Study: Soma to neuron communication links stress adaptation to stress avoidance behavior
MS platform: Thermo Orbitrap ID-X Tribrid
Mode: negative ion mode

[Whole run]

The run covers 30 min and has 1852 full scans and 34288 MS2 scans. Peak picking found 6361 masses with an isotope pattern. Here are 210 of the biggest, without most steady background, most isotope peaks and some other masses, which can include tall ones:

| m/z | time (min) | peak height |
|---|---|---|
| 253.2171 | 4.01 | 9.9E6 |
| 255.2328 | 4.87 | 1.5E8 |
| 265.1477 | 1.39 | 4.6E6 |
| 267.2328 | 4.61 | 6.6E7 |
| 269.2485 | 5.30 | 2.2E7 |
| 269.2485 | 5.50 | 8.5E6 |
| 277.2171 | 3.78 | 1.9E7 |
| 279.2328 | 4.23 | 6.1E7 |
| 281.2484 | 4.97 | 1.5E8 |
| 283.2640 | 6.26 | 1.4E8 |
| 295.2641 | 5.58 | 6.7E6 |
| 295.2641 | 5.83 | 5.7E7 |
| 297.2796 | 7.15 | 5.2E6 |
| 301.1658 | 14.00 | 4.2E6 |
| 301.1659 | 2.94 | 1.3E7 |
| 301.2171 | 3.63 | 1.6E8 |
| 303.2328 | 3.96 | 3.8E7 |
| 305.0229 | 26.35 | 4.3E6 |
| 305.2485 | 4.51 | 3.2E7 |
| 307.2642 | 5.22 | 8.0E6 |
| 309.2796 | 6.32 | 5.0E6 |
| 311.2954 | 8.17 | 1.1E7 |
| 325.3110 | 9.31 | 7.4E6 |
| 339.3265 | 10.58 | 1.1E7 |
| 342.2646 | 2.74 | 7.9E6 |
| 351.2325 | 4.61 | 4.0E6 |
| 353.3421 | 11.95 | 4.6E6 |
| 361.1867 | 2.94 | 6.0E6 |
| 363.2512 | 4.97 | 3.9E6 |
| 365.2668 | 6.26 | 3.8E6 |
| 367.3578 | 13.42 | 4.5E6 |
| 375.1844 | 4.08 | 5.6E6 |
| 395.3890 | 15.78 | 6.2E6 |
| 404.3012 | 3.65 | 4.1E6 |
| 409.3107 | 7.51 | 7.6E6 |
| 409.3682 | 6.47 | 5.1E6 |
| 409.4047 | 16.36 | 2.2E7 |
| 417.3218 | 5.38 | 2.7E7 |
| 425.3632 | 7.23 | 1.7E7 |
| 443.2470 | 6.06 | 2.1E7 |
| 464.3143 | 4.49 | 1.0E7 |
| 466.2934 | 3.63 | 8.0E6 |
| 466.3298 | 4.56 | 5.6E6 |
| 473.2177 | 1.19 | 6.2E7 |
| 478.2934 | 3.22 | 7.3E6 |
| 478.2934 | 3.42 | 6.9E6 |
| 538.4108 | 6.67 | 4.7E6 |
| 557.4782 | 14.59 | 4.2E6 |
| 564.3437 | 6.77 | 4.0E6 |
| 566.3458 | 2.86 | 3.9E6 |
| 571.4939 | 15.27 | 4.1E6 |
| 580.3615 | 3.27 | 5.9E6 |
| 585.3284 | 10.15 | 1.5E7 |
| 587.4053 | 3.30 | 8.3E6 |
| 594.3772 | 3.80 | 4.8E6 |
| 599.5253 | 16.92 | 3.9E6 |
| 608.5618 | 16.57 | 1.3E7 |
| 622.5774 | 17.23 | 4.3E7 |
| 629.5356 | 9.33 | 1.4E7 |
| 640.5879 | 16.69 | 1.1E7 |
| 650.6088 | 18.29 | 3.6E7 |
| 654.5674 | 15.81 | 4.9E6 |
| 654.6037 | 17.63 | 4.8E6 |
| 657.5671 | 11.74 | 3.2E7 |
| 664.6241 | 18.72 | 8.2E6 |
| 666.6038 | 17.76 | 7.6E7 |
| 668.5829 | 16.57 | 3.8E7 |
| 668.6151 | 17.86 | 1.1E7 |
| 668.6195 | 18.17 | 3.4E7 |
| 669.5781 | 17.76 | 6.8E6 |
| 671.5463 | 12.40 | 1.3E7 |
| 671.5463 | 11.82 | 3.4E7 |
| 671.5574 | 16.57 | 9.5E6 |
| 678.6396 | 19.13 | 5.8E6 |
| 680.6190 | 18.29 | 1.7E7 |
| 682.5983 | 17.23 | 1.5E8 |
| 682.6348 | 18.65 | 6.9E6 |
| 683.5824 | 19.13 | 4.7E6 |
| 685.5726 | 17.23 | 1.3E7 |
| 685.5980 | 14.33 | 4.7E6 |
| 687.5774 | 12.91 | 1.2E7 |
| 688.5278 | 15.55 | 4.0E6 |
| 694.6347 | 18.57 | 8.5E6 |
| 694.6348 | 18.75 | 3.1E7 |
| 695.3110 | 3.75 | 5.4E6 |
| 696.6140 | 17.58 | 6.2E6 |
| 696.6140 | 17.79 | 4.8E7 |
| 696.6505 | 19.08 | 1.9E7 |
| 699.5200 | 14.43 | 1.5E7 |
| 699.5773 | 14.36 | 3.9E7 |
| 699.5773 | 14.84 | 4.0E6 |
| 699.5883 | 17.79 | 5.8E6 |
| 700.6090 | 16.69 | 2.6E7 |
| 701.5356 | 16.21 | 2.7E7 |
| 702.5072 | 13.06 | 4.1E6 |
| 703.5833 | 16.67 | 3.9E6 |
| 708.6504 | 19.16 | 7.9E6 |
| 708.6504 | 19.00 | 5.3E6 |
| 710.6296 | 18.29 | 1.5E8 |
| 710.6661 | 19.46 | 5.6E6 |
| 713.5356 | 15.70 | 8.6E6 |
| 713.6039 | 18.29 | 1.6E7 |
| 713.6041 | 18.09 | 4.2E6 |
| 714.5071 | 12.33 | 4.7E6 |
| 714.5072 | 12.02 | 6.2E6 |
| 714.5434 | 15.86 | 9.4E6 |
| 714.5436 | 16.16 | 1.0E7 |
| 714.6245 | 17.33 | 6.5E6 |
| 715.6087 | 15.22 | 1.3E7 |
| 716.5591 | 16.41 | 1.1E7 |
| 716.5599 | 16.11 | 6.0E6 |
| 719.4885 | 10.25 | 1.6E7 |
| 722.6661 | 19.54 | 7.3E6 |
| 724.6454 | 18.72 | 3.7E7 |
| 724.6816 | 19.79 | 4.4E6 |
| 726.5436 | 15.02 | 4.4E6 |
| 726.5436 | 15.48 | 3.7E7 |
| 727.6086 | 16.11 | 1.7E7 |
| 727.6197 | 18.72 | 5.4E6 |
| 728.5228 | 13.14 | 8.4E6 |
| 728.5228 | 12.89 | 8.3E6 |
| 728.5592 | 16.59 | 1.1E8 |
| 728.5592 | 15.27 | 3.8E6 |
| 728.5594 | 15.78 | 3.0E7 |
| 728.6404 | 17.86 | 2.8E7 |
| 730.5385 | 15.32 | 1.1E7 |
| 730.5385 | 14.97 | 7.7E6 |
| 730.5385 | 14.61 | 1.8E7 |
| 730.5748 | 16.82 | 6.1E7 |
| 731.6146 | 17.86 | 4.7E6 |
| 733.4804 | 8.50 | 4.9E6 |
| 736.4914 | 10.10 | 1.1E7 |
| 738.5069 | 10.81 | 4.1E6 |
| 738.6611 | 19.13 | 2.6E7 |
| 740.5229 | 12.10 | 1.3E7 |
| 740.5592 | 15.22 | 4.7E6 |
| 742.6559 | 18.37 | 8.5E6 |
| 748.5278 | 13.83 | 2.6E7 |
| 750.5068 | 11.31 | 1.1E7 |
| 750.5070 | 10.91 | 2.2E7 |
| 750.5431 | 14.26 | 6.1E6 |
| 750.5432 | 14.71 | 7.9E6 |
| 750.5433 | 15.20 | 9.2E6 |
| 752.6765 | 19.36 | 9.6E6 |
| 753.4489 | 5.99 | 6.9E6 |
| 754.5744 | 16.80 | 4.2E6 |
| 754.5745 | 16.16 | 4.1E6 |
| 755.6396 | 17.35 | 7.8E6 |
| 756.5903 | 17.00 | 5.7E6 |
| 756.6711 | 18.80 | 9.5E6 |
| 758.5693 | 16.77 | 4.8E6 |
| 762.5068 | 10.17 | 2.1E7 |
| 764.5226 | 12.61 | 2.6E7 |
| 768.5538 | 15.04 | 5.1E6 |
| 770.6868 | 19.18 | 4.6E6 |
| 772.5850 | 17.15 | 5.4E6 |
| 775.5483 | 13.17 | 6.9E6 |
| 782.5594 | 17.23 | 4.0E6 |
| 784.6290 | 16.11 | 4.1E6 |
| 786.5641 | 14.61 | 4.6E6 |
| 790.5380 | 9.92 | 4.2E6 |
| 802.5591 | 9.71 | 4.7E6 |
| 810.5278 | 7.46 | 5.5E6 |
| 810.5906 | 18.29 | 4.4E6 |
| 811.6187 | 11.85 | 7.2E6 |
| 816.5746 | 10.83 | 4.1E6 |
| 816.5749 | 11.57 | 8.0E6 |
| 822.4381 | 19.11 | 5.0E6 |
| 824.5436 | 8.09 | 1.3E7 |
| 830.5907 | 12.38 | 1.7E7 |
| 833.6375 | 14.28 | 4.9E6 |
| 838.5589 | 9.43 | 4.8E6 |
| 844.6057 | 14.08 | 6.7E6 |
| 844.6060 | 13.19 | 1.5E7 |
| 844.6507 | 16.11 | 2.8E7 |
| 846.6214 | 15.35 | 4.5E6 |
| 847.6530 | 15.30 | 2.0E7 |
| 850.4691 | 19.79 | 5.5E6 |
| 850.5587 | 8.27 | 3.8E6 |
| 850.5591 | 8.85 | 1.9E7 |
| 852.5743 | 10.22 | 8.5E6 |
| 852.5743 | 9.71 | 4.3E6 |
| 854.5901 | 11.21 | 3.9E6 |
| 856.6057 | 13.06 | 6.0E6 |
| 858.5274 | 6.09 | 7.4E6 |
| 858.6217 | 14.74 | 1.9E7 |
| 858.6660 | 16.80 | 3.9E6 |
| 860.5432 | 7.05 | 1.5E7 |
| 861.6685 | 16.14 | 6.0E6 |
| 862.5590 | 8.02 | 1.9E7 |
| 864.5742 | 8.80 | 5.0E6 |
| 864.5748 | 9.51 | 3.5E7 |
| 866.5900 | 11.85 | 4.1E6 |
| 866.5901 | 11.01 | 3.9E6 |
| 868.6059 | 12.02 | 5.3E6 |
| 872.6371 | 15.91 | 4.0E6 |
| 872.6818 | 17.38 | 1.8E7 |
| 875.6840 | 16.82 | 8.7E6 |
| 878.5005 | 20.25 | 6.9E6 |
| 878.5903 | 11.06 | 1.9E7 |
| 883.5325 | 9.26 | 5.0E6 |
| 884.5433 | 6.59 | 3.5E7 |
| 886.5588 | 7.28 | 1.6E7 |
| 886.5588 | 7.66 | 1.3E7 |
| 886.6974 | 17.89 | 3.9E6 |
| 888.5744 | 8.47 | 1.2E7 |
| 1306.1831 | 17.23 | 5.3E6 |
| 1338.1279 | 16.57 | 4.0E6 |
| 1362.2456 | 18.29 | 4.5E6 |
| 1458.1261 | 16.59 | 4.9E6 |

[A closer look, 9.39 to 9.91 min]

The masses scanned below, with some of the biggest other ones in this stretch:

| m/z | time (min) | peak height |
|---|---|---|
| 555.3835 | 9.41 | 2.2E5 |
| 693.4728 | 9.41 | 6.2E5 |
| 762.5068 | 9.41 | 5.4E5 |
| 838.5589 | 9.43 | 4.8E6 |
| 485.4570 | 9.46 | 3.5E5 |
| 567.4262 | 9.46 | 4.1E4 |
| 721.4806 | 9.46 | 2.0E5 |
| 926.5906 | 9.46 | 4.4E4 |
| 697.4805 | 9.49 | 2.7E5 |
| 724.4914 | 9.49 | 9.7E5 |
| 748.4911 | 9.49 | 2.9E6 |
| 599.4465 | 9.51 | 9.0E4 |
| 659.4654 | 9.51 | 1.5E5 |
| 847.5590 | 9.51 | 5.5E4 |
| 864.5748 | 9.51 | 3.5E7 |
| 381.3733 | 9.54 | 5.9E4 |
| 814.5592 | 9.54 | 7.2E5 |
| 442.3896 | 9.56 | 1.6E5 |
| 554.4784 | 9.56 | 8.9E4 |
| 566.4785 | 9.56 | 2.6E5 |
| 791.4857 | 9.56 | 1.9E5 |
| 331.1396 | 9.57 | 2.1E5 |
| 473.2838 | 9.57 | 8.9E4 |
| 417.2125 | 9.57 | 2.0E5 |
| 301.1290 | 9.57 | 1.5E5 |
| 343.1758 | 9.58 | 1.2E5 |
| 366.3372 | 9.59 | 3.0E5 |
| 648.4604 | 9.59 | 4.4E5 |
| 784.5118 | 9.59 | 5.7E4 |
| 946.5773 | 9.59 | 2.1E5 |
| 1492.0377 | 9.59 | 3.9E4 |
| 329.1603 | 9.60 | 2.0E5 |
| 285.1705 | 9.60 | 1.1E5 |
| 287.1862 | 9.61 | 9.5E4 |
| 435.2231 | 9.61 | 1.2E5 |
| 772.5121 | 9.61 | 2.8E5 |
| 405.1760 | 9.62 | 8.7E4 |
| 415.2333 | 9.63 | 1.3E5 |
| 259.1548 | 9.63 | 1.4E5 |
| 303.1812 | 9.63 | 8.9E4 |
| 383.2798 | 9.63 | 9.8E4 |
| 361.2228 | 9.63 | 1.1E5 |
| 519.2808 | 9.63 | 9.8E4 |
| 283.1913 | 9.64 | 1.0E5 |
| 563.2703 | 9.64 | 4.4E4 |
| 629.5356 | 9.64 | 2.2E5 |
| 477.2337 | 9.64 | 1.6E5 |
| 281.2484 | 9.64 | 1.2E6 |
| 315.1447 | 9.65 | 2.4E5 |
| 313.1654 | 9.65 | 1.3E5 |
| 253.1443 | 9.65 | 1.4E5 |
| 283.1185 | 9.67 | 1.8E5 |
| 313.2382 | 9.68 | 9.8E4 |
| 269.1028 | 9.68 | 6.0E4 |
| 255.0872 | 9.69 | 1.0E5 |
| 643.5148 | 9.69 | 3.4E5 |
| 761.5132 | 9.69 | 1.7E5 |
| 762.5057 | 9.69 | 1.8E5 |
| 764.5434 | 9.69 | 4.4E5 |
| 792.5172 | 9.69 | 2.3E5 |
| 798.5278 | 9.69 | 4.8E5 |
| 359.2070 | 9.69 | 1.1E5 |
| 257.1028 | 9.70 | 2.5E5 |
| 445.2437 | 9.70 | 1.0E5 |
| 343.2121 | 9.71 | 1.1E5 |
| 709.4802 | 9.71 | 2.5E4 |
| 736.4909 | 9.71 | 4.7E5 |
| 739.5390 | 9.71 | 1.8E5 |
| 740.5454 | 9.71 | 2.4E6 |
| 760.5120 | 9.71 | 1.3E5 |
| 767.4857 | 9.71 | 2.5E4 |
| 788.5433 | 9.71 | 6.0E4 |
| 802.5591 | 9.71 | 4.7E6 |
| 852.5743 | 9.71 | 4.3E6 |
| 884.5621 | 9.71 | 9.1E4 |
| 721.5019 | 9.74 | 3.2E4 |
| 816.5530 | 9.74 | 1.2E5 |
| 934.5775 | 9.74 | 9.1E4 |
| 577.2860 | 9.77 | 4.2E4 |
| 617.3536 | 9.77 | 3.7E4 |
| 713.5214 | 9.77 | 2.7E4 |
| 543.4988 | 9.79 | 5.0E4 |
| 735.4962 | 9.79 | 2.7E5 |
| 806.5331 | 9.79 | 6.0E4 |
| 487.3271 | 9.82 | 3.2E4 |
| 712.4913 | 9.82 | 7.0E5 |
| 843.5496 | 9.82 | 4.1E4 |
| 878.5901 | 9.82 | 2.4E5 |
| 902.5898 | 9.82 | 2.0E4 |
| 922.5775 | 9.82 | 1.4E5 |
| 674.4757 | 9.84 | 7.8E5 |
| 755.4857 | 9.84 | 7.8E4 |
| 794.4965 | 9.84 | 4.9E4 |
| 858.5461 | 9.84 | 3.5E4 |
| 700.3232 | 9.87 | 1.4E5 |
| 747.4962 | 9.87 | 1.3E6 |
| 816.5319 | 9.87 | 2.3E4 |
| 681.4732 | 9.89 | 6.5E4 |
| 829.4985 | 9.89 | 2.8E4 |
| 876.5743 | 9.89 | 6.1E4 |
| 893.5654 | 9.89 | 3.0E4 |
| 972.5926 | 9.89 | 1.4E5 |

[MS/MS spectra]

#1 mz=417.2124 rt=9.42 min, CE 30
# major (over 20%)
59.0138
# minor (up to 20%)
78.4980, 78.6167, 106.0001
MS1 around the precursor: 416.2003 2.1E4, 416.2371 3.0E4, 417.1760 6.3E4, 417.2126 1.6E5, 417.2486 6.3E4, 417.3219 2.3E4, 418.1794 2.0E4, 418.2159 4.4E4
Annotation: Ion formula C20H33O9-; adduct and structure open. This scan alone may not settle the call. Estimated probability 0.92. The spectrum may be mixed.

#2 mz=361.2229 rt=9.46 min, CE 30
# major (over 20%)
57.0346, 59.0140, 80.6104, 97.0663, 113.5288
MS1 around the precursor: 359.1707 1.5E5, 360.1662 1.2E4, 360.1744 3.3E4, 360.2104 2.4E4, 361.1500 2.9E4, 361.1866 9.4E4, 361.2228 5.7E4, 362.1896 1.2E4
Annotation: Fragments: 97.0663 C6H9O-, 59.0140 C2H3O2-, 57.0346 C3H5O-. Ion formula C18H33O7-; adduct and structure open. Estimated probability 0.97. The spectrum may be mixed.

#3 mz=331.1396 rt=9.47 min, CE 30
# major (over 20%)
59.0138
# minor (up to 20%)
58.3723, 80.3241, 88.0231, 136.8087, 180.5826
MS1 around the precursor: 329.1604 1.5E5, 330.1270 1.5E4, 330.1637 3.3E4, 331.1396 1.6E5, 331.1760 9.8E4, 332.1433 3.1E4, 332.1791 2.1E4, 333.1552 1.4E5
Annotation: Ion formula C15H23O8-; adduct and structure open. This scan alone may not settle the call. Estimated probability 0.95.

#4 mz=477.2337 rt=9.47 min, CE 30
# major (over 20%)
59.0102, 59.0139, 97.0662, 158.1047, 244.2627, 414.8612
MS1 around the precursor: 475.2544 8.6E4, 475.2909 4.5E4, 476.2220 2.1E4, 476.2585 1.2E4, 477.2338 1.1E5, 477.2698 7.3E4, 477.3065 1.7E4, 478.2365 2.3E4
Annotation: Ion formula C22H37O11-; adduct and structure open. This scan alone may not settle the call. Estimated probability 0.91.

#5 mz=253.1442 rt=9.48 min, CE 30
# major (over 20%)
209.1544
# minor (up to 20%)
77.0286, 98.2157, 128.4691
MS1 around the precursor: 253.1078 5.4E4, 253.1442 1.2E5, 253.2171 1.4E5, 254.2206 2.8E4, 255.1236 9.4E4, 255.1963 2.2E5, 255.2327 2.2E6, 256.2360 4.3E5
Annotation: Precursor loses CO2 to 209.1544. Likely formula C14H22O4 ([M-H]-, ion C14H21O4-). This scan alone may not settle the call. Estimated probability 0.75. The spectrum may be mixed.
Candidates for C14H22O4 [M-H]-, with the chance of each:
- C=C1C(=O)OC(CCCCCCCC)C1C(=O)O, p=0.23
- 4-methyl-2-octyl-5-oxo-2H-furan-3-carboxylic acid, CCCCCCCCC1OC(=O)C(C)=C1C(=O)O, p=0.04
- none of these, p=0.73

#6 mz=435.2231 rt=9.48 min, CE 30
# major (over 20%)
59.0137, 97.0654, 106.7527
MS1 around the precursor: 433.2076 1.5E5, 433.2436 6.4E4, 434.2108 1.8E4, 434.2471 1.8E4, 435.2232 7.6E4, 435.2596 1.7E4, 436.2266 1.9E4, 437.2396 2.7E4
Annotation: Ion formula probably C20H35O10-. This scan alone may not settle the call. Estimated probability 0.83.

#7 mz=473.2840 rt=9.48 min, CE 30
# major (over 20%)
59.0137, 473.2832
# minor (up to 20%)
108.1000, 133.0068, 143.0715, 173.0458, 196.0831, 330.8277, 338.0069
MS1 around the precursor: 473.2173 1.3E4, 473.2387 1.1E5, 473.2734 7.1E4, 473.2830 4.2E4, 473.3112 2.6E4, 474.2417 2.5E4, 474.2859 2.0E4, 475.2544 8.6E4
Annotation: Unknown. The spectrum may be mixed.

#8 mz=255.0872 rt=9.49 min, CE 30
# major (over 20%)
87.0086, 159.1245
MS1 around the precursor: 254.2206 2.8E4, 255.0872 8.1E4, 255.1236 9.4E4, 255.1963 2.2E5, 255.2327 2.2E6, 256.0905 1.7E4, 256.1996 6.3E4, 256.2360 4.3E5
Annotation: Ion formula probably C12H15O6-. This scan alone may not settle the call. Estimated probability 0.88. The spectrum may be mixed.

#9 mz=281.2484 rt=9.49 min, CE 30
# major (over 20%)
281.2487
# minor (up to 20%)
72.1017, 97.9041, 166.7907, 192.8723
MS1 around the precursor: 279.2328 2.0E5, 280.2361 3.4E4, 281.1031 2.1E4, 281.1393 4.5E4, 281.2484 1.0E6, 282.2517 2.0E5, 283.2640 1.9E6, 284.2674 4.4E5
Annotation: Ion formula probably C18H33O2-. This scan alone may not settle the call.

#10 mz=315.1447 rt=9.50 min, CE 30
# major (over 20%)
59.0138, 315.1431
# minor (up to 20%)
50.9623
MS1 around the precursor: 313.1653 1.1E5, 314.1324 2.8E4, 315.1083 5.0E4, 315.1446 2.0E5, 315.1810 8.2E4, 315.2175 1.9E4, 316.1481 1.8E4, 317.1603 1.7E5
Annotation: Ion formula C15H23O7-; adduct and structure open. This scan alone may not settle the call. Estimated probability 0.93.

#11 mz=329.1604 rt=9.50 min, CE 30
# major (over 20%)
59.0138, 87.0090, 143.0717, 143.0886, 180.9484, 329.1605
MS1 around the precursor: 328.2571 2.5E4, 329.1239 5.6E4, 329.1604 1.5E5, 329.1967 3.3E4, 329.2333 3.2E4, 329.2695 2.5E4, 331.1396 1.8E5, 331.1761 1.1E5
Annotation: Ion formula probably C16H25O7-. This scan alone may not settle the call. Estimated probability 0.83.

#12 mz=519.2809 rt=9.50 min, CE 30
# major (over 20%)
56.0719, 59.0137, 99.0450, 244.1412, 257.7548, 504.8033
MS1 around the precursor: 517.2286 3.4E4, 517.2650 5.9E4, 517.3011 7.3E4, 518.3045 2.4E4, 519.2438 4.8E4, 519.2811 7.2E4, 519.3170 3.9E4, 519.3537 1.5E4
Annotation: Ion formula probably C25H43O11-. This scan alone may not settle the call. Much of the strong signal is not assigned to this ion. The spectrum may be mixed.

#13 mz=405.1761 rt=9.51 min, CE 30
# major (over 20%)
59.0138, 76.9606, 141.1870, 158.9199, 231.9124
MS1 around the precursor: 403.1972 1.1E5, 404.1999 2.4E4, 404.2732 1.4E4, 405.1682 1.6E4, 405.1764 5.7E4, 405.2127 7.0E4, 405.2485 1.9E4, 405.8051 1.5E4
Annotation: Ion formula probably C18H29O10-. Much of the strong signal is not assigned to this ion. The spectrum may be mixed.

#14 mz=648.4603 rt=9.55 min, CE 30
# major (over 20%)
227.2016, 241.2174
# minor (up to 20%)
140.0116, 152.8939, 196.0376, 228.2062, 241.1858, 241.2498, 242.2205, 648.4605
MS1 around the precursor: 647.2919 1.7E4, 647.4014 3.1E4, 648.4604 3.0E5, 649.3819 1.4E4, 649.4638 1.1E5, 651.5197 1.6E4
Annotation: Fragments: 241.2174 C15H29O2-, 227.2016 C14H27O2-. Fragments are those of a phosphatidylethanolamine. Mass fits PE 14:0_15:0, C34H68NO8P, as [M-H]-. Branching and the place of the chain on the backbone are not determined.

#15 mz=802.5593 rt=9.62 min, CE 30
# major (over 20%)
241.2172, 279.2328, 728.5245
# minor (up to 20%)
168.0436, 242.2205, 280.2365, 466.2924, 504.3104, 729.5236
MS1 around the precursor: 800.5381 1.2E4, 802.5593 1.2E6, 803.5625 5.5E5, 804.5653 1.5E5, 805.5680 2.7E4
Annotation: Fragments are those of a phosphatidylcholine. Mass fits PC 15:0_18:2, C41H78NO8P, as [M+CH3COO]-. Chain lengths come from the fragments; sn-positions and double-bond positions are open.

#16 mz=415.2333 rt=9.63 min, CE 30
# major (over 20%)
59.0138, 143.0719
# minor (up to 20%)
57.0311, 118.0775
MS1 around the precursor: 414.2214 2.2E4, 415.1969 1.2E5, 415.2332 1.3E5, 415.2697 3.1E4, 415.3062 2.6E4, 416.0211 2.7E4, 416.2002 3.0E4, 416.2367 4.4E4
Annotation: Ion formula C21H35O8-; adduct and structure open. Estimated probability 0.99.

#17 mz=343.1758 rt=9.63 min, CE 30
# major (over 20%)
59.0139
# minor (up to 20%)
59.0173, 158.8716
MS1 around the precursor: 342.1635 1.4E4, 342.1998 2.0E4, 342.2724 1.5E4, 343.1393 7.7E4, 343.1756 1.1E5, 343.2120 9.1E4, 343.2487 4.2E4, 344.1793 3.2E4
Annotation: Ion formula C17H27O7-; adduct and structure open. Estimated probability 0.90.

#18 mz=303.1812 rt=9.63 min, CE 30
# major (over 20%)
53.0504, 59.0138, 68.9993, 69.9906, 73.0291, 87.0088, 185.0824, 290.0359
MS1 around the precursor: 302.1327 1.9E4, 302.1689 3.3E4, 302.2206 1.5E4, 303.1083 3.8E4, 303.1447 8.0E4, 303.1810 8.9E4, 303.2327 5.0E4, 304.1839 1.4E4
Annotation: Ion formula probably C15H27O6-. Estimated probability 0.70. The spectrum may be mixed.

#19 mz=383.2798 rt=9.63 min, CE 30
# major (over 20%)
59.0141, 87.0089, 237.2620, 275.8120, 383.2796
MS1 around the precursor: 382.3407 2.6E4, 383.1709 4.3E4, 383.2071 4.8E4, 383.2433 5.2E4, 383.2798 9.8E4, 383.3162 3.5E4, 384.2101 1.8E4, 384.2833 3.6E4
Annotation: Fragment formulas: 87.0089 C3H3O3-, 59.0141 C2H3O2-. Ion formula C22H39O5-; adduct and structure open. Estimated probability 0.94.

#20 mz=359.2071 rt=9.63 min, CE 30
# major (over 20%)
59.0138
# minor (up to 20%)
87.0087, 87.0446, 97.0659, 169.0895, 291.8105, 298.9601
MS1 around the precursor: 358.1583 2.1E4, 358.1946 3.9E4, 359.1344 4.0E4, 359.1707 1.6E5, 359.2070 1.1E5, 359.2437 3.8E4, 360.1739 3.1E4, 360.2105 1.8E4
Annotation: Assigned ions: 97.0659 C6H9O-, 87.0446 C4H7O2-, 87.0087 C3H3O3-, 59.0138 C2H3O2-. Ion formula C18H31O7-; adduct and structure open. Estimated probability 0.98.

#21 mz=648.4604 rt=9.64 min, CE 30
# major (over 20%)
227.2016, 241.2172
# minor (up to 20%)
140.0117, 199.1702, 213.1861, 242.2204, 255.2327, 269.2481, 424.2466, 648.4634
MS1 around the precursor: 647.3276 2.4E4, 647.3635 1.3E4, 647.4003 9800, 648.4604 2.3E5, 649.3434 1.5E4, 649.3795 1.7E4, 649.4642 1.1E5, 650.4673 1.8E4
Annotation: Peaks explained: 241.2172 C15H29O2-, 227.2016 C14H27O2-, 199.1702 C12H23O2-. PE 14:0_15:0, C34H68NO8P, [M-H]-; phosphatidylethanolamine by its class-specific fragments. Branching and the place of the chain on the backbone are not determined.

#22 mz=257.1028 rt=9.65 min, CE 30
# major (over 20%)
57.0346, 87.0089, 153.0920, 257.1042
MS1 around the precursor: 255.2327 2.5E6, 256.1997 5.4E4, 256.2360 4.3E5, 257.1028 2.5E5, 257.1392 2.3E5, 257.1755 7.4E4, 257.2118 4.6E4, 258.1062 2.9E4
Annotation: Ion formula C12H17O6-; adduct and structure open. Estimated probability 0.98.

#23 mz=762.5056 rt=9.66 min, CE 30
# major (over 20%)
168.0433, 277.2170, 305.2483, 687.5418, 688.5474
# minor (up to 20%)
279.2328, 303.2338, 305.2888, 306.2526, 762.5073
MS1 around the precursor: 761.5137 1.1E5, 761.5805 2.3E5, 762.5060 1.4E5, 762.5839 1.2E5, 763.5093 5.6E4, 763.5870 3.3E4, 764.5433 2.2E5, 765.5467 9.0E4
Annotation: [M-H]- of PE 18:3_20:3, C43H74NO8P (rule-based lipid annotation).

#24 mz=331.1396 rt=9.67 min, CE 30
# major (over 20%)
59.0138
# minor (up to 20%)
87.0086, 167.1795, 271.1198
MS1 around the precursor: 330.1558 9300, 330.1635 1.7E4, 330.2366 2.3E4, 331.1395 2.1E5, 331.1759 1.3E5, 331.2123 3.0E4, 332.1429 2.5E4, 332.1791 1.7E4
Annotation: Assigned product ions: 87.0086 C3H3O3-, 59.0138 C2H3O2-. Ion formula C15H23O8-; adduct and structure open. Estimated probability 0.99.

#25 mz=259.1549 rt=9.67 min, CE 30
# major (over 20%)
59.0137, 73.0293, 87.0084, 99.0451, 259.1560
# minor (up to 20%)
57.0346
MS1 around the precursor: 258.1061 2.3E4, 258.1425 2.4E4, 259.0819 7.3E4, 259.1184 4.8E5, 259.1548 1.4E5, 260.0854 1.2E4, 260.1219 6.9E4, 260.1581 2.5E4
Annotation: Fragments: 87.0084 C3H3O3-, 59.0137 C2H3O2-. Ion formula C13H23O5-; adduct and structure open. Estimated probability 1.00.

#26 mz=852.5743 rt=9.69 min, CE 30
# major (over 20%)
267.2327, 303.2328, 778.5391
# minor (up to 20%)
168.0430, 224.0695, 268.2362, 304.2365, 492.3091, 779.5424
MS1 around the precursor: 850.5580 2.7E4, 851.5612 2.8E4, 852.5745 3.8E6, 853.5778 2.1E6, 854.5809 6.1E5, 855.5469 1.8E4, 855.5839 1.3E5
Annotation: Lipid: PC 17:1_20:4 (C45H80NO8P, [M+CH3COO]-). Double-bond positions are not determined.

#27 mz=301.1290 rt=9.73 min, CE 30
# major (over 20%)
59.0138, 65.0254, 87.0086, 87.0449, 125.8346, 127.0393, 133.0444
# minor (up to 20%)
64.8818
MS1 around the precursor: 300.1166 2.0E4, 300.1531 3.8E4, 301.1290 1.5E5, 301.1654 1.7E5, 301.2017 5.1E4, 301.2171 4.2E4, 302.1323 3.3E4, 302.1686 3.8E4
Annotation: Assigned product ions: 87.0449 C4H7O2-, 87.0086 C3H3O3-, 65.0254 CH5O3-, 59.0138 C2H3O2-. Ion formula probably C14H21O7-. Estimated probability 0.59. The spectrum may be mixed.

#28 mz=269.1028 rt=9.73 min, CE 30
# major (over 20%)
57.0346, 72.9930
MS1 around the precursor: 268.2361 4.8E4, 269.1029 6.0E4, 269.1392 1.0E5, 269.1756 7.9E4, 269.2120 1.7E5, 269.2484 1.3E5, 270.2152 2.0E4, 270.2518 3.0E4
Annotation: Ion formula probably C13H17O6-. This scan alone may not settle the call. Estimated probability 0.80. The spectrum may be mixed.
Candidates for C12H16O4 [M+HCOO]-, with the chance of each:
- benzyl (2R)-2,3-dihydroxy-3-methylbutanoate, CC(C)(O)C(O)C(=O)OCc1ccccc1, p=0.13
- none of these, p=0.87

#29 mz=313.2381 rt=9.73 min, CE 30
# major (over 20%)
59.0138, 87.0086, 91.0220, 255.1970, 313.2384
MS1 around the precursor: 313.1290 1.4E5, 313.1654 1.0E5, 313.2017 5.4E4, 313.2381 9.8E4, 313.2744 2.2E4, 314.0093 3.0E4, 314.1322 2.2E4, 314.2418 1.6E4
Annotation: Ion formula probably C18H33O4-. May be an in-source fragment. Estimated probability 0.87. The spectrum may be mixed.

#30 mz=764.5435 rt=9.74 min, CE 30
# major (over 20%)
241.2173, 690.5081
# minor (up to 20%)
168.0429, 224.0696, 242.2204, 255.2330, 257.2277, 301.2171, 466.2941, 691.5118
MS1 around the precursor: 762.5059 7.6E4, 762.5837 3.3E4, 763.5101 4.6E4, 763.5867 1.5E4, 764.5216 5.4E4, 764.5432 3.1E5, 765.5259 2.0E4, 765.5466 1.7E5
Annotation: Peaks explained: 690.5081 C37H73NO8P-, 301.2171 C20H29O2-, 241.2173 C15H29O2-. Level 3: PC 15:0_15:0 | C38H76NO8P | [M+CH3COO]-. Branching and the place of the chain on the backbone are not determined.

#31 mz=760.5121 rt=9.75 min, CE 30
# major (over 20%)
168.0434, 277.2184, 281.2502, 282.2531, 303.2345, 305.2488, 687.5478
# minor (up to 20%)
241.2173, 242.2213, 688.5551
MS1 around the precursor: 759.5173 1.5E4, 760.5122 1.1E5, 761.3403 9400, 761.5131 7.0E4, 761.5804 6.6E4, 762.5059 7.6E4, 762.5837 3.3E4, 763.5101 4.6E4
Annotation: Ion formula C40H75NO10P-; adduct and structure open. This scan alone may not settle the call.

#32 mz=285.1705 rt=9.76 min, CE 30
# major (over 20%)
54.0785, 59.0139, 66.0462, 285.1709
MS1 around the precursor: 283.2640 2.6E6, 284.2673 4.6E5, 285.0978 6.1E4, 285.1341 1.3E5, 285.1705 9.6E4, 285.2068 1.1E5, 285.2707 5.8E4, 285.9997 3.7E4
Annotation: Ion formula probably C15H25O5-. Estimated probability 0.64. The spectrum may be mixed.

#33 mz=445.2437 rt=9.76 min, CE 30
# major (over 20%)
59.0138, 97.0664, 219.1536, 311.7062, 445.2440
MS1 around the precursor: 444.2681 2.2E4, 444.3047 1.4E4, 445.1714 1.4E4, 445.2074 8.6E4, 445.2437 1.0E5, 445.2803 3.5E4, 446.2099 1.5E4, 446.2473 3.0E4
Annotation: Ion formula probably C22H37O9-. This scan alone may not settle the call. Estimated probability 0.81. The spectrum may be mixed.

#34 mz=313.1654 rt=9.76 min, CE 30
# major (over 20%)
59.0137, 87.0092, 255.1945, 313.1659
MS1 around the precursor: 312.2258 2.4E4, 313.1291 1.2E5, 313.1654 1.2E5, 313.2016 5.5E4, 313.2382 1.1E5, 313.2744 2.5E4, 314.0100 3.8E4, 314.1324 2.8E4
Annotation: Ion formula probably C16H25O6-. Estimated probability 0.61. The spectrum may be mixed.

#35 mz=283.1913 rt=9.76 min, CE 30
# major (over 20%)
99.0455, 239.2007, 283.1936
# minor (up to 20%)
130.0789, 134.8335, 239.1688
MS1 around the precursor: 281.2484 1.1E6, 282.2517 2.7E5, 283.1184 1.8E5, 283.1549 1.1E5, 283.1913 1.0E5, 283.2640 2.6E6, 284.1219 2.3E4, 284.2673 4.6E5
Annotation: Precursor loses CO2 to 239.2007. Likely formula C16H28O4 ([M-H]-, ion C16H27O4-). Estimated probability 0.71. The spectrum may be mixed.

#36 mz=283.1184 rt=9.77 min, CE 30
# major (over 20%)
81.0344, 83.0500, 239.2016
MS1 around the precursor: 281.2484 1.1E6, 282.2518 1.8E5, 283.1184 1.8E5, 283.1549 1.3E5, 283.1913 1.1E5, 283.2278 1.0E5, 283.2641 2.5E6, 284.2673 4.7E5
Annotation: Ion formula C14H19O6-; adduct and structure open. This scan alone may not settle the call. Estimated probability 0.91. The spectrum may be mixed.

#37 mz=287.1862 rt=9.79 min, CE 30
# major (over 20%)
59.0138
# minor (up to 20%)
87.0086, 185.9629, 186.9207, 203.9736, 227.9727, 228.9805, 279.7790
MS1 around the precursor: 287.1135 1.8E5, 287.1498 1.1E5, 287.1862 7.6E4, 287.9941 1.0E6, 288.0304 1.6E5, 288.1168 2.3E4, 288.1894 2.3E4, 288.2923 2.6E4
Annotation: Ion formula probably C15H27O5-. This ion alone may not settle the call. Estimated probability 0.83. The spectrum may be mixed.

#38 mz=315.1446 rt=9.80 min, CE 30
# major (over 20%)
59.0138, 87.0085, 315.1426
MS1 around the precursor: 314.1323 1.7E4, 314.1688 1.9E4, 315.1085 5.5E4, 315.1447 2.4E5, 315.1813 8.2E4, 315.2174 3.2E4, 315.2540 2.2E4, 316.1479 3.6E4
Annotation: Ion formula probably C15H23O7-. Estimated probability 0.68.

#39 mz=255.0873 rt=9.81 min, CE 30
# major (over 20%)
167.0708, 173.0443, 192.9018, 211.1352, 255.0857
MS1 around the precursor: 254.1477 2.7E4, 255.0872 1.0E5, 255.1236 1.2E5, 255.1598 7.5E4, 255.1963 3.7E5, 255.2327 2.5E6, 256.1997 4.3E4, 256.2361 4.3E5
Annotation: Ion formula C12H15O6-; adduct and structure open. This scan alone may not settle the call. The spectrum may be mixed.

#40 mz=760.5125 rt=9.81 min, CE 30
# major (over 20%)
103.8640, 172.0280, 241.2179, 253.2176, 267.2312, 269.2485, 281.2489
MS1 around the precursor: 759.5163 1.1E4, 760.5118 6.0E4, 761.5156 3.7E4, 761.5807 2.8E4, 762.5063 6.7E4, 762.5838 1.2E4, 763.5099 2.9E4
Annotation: Ion formula probably C40H75NO10P-. Estimated probability 0.72.

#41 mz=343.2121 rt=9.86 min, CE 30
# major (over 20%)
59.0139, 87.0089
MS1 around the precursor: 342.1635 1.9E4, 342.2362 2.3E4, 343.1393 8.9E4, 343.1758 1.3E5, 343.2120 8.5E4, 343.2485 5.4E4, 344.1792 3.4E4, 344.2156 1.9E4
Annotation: Assigned ions: 87.0089 C3H3O3-, 59.0139 C2H3O2-. Ion formula C18H31O6-; adduct and structure open. Estimated probability 0.98.

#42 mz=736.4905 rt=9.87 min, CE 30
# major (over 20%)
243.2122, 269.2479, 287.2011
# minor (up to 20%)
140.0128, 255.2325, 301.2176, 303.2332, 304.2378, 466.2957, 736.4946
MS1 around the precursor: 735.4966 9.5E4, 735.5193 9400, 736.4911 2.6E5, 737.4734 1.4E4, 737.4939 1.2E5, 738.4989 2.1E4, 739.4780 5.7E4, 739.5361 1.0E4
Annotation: Fragments: 303.2332 C20H31O2-, 287.2011 C19H27O2-, 269.2479 C17H33O2-, 243.2122 C18H27-. Lipid: PE 17:0_19:5 (C41H72NO8P, [M-H]-). Chain lengths come from the fragments; sn-positions and double-bond positions are open.

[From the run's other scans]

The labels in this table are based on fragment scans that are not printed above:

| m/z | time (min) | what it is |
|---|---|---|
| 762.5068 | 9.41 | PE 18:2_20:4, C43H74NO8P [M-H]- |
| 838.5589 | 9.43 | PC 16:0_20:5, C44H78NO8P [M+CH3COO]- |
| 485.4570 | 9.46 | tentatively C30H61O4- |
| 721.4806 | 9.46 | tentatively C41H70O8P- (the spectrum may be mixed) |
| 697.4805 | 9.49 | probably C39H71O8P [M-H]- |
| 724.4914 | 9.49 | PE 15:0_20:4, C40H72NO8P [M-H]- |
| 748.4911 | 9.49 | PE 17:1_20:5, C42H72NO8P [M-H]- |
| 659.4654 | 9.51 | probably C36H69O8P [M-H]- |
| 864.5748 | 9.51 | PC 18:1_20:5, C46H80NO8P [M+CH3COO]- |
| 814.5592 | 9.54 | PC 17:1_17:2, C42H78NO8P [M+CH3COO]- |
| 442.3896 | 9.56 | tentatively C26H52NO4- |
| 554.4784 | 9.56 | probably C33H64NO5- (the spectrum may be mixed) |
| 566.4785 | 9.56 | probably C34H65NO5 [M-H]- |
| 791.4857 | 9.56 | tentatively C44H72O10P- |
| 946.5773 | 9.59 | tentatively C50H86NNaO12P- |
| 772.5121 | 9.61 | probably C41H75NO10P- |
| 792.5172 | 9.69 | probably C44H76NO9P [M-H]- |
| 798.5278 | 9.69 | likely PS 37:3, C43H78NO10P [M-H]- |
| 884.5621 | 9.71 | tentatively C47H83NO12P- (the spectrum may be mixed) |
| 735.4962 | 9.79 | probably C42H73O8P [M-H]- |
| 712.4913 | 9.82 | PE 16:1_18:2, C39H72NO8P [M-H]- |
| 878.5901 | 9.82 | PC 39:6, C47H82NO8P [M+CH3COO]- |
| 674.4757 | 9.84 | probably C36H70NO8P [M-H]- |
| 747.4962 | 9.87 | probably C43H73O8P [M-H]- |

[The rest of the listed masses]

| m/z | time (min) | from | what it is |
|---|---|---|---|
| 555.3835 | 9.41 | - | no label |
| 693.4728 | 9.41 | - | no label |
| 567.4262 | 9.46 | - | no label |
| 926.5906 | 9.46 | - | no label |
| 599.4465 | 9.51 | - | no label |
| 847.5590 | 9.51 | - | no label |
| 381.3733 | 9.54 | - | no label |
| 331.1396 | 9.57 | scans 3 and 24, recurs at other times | probably C15H23O8- (perhaps background, or a peak's tail) |
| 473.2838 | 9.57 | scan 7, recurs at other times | no label (perhaps background, or a peak's tail) |
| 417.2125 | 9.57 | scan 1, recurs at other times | probably C20H33O9- (the spectrum may be mixed) (perhaps background, or a peak's tail) |
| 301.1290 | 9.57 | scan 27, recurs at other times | tentatively C14H21O7- (the spectrum may be mixed) (perhaps background, or a peak's tail) |
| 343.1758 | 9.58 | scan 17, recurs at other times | C17H27O7- (perhaps background, or a peak's tail) |
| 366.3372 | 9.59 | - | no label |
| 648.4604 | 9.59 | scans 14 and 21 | PE 14:0_15:0, C34H68NO8P [M-H]- |
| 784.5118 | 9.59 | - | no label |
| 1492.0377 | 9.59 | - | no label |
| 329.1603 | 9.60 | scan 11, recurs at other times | tentatively C16H25O7- (perhaps background, or a peak's tail) |
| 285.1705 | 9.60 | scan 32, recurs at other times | tentatively C15H25O5- (the spectrum may be mixed) (perhaps background, or a peak's tail) |
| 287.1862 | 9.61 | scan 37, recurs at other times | tentatively C15H27O5- (the spectrum may be mixed) (perhaps background, or a peak's tail) |
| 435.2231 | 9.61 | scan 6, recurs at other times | tentatively C20H35O10- (perhaps background, or a peak's tail) |
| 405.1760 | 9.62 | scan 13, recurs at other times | tentatively C18H29O10- (the spectrum may be mixed) (perhaps background, or a peak's tail) |
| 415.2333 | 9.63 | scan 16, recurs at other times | C21H35O8- (perhaps background, or a peak's tail) |
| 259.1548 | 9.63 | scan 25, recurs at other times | C13H23O5- (perhaps background, or a peak's tail) |
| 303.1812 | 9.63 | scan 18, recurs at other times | tentatively C15H27O6- (the spectrum may be mixed) (perhaps background, or a peak's tail) |
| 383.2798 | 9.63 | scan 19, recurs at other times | C22H39O5- (perhaps background, or a peak's tail) |
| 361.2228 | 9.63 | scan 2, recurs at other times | C18H33O7- (the spectrum may be mixed) (perhaps background, or a peak's tail) |
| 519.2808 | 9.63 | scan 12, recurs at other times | tentatively C25H43O11- (the spectrum may be mixed) (perhaps background, or a peak's tail) |
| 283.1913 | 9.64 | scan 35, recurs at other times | probably C16H28O4 [M-H]- (the spectrum may be mixed) (perhaps background, or a peak's tail) |
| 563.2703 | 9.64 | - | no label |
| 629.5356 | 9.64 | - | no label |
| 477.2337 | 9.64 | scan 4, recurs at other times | probably C22H37O11- (perhaps background, or a peak's tail) |
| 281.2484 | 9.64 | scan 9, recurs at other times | tentatively C18H33O2- (perhaps background, or a peak's tail) |
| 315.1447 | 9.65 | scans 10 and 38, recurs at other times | probably C15H23O7- (perhaps background, or a peak's tail) |
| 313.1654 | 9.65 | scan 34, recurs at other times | tentatively C16H25O6- (the spectrum may be mixed) (perhaps background, or a peak's tail) |
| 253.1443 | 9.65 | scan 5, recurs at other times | probably C14H22O4 [M-H]- (the spectrum may be mixed) (perhaps background, or a peak's tail) |
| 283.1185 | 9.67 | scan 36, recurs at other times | probably C14H19O6- (the spectrum may be mixed) (perhaps background, or a peak's tail) |
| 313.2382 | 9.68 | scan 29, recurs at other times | tentatively C18H33O4- (the spectrum may be mixed) (perhaps background, or a peak's tail) |
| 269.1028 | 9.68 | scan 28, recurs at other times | tentatively C13H17O6- (the spectrum may be mixed) (perhaps background, or a peak's tail) |
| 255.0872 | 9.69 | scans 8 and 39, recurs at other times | tentatively C12H15O6- (the spectrum may be mixed) (perhaps background, or a peak's tail) |
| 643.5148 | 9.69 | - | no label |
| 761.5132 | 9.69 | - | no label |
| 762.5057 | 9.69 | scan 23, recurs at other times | PE 18:3_20:3, C43H74NO8P [M-H]- (perhaps background, or a peak's tail) |
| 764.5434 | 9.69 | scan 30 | PC 15:0_15:0, C38H76NO8P [M+CH3COO]- |
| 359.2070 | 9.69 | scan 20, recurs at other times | C18H31O7- (perhaps background, or a peak's tail) |
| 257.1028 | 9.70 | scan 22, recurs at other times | C12H17O6- (perhaps background, or a peak's tail) |
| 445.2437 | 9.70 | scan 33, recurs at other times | tentatively C22H37O9- (the spectrum may be mixed) (perhaps background, or a peak's tail) |
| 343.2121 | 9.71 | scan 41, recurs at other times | C18H31O6- (perhaps background, or a peak's tail) |
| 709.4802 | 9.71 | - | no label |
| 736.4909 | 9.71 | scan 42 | PE 17:0_19:5, C41H72NO8P [M-H]- |
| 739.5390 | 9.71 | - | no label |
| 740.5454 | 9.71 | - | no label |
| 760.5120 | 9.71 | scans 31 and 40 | probably C40H75NO10P- |
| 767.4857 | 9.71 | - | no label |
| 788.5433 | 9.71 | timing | probably [M+HCOO]- of the molecule that gives 802.5591 (PC 15:0_18:2) |
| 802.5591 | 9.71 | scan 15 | PC 15:0_18:2, C41H78NO8P [M+CH3COO]- |
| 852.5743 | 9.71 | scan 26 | PC 17:1_20:4, C45H80NO8P [M+CH3COO]- |
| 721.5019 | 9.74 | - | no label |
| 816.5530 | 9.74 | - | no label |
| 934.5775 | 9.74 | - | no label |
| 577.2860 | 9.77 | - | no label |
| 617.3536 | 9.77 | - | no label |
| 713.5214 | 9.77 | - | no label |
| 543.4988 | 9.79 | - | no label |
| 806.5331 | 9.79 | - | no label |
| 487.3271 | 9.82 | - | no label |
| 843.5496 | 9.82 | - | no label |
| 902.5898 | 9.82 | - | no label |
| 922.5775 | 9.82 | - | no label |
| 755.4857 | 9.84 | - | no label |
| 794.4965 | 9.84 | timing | probably [M-H+CH3COONa]- of the molecule that gives 712.4913 (PE 16:1_18:2) |
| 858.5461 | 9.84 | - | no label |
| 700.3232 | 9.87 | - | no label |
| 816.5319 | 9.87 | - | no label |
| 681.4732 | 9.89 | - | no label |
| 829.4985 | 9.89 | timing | probably [M-H+CH3COONa]- of the molecule that gives 747.4962 (C43H73O8P) |
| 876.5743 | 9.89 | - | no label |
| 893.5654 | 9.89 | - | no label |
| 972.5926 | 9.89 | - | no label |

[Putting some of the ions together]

- At 9.71 min, 2 masses probably come from one molecule, PC 15:0_18:2 (C41H78NO8P): 802.5591 [M+CH3COO]- and 788.5433 [M+HCOO]-.
- At 9.82 min, 2 masses probably come from one molecule, PE 16:1_18:2 (C39H72NO8P): 712.4913 [M-H]- and 794.4965 [M-H+CH3COONa]-.
- At 9.87 min, 2 masses probably come from one molecule, C43H73O8P: 747.4962 [M-H]- and 829.4985 [M-H+CH3COONa]-.